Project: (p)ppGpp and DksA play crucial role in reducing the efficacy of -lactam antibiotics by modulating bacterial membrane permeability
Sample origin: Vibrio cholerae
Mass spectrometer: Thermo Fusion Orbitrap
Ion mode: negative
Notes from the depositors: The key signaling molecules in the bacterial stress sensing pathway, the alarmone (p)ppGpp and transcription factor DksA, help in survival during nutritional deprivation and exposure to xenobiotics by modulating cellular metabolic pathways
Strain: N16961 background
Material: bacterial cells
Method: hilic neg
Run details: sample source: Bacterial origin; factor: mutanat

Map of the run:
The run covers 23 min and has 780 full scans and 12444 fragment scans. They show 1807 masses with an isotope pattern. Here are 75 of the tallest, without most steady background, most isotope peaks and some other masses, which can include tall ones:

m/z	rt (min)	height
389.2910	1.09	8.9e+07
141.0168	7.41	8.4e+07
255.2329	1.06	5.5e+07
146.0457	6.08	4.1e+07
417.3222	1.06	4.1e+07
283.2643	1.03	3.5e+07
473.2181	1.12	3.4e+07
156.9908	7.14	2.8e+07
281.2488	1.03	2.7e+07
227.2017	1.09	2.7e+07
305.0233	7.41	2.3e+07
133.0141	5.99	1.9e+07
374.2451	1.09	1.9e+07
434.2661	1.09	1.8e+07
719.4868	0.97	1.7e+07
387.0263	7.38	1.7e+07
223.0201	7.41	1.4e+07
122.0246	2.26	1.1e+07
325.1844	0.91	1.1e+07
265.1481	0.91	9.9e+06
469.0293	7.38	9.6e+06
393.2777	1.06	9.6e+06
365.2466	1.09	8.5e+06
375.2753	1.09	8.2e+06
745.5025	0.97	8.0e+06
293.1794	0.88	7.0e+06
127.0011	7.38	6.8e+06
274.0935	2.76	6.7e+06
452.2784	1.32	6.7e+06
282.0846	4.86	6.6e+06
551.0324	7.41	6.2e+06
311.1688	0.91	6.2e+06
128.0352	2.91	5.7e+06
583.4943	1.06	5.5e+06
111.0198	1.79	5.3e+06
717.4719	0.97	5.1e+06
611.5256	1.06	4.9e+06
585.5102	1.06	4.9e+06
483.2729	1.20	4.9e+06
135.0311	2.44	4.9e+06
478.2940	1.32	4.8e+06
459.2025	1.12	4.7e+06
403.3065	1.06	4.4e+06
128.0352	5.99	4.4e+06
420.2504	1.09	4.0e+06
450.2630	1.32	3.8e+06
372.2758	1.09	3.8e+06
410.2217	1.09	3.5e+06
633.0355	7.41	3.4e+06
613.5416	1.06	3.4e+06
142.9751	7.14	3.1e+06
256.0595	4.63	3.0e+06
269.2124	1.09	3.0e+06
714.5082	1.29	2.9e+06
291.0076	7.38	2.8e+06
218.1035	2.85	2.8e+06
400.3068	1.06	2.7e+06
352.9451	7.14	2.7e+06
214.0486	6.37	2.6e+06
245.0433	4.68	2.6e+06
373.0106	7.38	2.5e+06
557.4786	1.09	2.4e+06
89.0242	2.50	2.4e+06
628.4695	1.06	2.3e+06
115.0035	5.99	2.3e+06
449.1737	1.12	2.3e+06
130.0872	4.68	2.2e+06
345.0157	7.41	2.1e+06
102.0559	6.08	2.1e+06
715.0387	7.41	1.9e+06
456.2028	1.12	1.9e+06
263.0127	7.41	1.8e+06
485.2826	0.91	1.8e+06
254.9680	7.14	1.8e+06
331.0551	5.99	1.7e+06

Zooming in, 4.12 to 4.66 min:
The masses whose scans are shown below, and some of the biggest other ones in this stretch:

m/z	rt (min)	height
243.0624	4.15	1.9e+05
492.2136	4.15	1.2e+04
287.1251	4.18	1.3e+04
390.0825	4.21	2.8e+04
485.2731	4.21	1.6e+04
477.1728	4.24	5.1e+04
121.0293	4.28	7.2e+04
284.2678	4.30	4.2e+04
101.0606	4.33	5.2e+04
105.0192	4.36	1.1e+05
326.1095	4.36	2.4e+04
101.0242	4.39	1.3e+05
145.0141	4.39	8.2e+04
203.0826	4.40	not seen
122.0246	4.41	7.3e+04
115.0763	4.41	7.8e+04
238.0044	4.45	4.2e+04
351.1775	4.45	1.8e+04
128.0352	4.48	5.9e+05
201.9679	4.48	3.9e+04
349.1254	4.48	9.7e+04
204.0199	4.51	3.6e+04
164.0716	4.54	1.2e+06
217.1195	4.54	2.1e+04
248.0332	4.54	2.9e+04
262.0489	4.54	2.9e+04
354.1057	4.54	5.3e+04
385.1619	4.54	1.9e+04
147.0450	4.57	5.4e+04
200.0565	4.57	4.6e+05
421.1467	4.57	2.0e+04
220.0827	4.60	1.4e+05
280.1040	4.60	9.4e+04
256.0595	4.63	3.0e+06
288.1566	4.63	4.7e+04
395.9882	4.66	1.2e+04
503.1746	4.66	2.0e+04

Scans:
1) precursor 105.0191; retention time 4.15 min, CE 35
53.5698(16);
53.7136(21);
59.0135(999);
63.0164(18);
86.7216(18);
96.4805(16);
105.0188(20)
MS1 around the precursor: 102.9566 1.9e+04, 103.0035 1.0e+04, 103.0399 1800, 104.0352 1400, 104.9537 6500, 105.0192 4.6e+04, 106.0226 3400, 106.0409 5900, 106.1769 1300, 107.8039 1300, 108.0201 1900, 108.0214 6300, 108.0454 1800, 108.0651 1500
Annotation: Ion formula C3H5O4-; adduct and structure open. This scan alone may not settle the call. Confidence 0.98.
Fragment ions:
105.0188: precursor
59.0135: C2H3O2- (loss of CH2O2)

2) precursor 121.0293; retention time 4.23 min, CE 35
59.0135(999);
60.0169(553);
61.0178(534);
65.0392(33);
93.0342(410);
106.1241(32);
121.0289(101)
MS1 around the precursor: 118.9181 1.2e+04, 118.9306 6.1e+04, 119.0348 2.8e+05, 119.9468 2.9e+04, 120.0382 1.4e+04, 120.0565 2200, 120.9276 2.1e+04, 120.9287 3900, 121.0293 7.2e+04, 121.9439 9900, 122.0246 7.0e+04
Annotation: C7H5O2-; most likely C7H6O2 as [M-H]-. No structure assigned.

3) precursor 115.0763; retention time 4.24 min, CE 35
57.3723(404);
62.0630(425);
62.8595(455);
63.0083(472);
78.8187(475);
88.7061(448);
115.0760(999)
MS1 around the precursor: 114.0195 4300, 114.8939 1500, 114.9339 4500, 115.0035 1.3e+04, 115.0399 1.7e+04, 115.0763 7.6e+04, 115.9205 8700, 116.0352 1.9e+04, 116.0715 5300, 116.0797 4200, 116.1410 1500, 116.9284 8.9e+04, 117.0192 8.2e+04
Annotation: Ion formula C6H11O2-; adduct and structure open. This scan alone may not settle the call. Some main peaks are unassigned, so the spectrum may be mixed.

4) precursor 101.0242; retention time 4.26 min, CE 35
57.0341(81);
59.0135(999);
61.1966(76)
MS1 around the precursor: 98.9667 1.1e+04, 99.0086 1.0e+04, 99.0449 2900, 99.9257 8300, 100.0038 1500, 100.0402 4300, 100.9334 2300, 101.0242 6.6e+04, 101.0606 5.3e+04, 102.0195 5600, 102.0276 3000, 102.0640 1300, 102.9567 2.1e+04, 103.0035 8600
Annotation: Ion formula C4H5O3-; adduct and structure open. Confidence 0.95.
Fragment ions:
59.0135: C2H3O2- (loss of C2H2O)
57.0341: C3H5O- (loss of CO2)

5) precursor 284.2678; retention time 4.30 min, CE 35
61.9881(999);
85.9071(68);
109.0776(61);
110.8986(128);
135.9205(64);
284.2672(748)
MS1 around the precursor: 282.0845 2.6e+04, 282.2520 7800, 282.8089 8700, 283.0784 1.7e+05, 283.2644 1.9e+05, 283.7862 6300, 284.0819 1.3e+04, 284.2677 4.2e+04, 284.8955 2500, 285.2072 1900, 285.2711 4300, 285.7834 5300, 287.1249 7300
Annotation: Best ion formula, uncertain: C18H35O2-. What was isolated is the M+1 isotope of that ion.

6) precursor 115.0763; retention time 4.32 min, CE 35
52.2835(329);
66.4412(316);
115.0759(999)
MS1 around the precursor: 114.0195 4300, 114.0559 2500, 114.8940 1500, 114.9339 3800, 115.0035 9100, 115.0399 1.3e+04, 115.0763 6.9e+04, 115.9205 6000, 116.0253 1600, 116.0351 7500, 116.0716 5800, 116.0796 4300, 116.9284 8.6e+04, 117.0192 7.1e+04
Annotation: Ion formula C6H11O2-; adduct and structure open. This scan alone may not settle the call.

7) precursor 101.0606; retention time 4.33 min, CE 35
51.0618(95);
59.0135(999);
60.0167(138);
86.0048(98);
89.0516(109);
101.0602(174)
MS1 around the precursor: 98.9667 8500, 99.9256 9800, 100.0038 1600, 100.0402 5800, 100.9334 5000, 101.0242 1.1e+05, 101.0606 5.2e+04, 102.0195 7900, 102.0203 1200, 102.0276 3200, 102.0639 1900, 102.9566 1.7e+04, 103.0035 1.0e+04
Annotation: Best ion formula, uncertain: C5H9O2-. Confidence 0.72. The spectrum may be mixed.
Fragment ions:
101.0602: precursor
59.0135: C2H3O2- (loss of C3H6)

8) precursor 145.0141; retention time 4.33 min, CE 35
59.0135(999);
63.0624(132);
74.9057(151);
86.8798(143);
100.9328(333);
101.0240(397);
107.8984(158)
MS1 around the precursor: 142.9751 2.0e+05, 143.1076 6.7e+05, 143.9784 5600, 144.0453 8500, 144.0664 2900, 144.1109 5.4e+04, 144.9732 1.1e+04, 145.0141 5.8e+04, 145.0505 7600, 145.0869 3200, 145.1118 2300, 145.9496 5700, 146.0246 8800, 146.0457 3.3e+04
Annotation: Ion formula C5H5O5-; adduct and structure open. This scan alone may not settle the call. Confidence 0.97.
Fragment ions:
101.0240: C4H5O3- (loss of CO2)
59.0135: C2H3O2- (loss of C3H2O3)

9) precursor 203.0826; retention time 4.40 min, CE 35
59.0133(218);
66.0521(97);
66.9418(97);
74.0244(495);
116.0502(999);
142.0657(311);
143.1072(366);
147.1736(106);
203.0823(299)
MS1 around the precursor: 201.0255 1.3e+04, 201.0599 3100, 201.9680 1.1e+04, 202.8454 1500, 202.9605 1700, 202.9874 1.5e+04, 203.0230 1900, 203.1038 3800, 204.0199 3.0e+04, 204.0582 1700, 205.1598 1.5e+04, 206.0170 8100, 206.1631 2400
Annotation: [M-H]- of C11H12N2O2; best candidate, uncertain: Tryptophan, NC(Cc1c[nH]c2ccccc12)C(=O)O. Confidence 0.55.
Fragment ions:
203.0823: precursor
142.0657: C10H8N- (loss of CH3NO2)
116.0502: C8H6N- (loss of C3H5NO2)
74.0244: C2H4NO2-
59.0133: C2H3O2-
Structure candidates for C11H12N2O2 [M-H]-, most likely first:
Tryptophan, NC(Cc1c[nH]c2ccccc12)C(=O)O, p=0.55
something else, p=0.45

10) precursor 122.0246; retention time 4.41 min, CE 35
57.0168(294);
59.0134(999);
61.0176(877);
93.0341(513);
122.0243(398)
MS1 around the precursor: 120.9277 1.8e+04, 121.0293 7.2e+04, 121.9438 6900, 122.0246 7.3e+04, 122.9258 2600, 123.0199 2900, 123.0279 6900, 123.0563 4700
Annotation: Best ion formula, uncertain: C6H4NO2-.

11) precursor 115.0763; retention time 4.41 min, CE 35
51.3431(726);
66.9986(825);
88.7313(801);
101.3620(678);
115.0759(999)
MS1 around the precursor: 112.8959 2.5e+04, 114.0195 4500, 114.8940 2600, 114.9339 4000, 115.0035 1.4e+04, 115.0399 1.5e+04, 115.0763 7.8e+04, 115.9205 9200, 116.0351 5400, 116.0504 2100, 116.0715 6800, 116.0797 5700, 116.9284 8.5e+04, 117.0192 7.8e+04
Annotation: Best ion formula, uncertain: C6H11O2-. This scan alone may not settle the call. Some main peaks are unassigned, so the spectrum may be mixed.

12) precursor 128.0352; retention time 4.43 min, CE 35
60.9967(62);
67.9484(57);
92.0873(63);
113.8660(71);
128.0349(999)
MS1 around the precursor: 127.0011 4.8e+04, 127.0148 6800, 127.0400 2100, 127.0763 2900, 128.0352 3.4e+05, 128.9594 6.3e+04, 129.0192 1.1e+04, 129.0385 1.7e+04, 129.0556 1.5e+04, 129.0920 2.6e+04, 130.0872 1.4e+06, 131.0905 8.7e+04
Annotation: Best ion formula, uncertain: C5H6NO3-.

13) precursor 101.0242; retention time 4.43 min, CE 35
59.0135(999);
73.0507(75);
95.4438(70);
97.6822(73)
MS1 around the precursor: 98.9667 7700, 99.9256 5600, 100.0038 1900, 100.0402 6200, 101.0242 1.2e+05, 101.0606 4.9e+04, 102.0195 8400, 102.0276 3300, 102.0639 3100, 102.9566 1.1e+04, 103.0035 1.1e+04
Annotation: Ion formula C4H5O3-; adduct and structure open. This scan alone may not settle the call. Confidence 0.97.
Fragment ions:
59.0135: C2H3O2- (loss of C2H2O)

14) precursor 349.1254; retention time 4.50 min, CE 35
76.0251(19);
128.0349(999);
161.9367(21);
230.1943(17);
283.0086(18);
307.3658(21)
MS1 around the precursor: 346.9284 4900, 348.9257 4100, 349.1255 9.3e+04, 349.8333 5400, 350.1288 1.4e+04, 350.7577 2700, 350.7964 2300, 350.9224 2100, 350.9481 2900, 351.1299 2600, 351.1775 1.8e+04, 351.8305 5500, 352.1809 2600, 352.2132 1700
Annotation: Best ion formula, uncertain: C13H21N2O9-. Confidence 0.65.
Fragment ions:
128.0349: C5H6NO3-

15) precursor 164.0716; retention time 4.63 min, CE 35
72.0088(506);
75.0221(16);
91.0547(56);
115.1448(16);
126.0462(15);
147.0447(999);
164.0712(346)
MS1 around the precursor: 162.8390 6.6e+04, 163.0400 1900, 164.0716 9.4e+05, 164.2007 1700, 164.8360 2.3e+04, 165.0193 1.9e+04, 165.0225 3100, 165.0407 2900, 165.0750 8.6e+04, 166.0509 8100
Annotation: Best structure, with high confidence: Phenylalanine, NC(Cc1ccccc1)C(=O)O (C9H11NO2, [M-H]-). Confidence 0.97.
Fragment ions:
164.0712: precursor
147.0447: C9H7O2- (loss of NH3)
91.0547: C7H7- (loss of C2H3NO2)
72.0088: C2H2NO2- (loss of C7H8)
Structure candidates for C9H11NO2 [M-H]-, most likely first:
Phenylalanine, NC(Cc1ccccc1)C(=O)O, p=0.97
something else, p=0.03

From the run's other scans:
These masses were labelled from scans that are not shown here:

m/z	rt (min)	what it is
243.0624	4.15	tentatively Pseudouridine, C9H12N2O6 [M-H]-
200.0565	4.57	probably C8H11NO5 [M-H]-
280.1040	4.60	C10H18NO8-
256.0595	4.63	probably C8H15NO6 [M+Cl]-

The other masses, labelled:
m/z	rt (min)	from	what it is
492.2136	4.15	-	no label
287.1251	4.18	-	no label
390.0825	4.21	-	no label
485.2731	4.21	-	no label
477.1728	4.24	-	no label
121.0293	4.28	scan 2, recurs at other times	probably C7H6O2 [M-H]- (perhaps background, or a peak's tail)
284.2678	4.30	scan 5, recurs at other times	perhaps an isotope peak of C18H35O2- (perhaps background, or a peak's tail)
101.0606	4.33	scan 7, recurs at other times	tentatively C5H9O2- (the spectrum may be mixed) (perhaps background, or a peak's tail)
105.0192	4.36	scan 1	probably C3H5O4-
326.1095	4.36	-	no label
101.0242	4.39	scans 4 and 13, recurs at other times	C4H5O3- (perhaps background, or a peak's tail)
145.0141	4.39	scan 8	probably C5H5O5-
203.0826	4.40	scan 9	tentatively Tryptophan, C11H12N2O2 [M-H]- (not in the survey scan, so doubtful)
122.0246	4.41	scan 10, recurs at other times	tentatively C6H4NO2- (perhaps background, or a peak's tail)
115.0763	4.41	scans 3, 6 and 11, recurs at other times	probably C6H11O2- (the spectrum may be mixed) (perhaps background, or a peak's tail)
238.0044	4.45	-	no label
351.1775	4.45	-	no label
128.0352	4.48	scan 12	tentatively C5H6NO3-
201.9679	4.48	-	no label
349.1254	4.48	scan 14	tentatively C13H21N2O9-
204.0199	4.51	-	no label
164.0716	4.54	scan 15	Phenylalanine, C9H11NO2 [M-H]-
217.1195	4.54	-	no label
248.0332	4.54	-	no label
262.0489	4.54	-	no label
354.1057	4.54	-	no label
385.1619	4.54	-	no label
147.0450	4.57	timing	probably an in-source fragment of the molecule that gives 164.0716 (Phenylalanine)
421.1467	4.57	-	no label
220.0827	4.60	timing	probably [M-H]- of the molecule that gives 256.0595 (C8H15NO6)
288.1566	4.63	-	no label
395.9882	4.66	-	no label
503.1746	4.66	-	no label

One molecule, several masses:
- At 4.54 min, 2 masses probably come from one molecule, Phenylalanine (C9H11NO2): 164.0716 [M-H]- and 147.0450 fragment.
- At 4.63 min, 2 masses probably come from one molecule, C8H15NO6: 256.0595 [M+Cl]- and 220.0827 [M-H]-.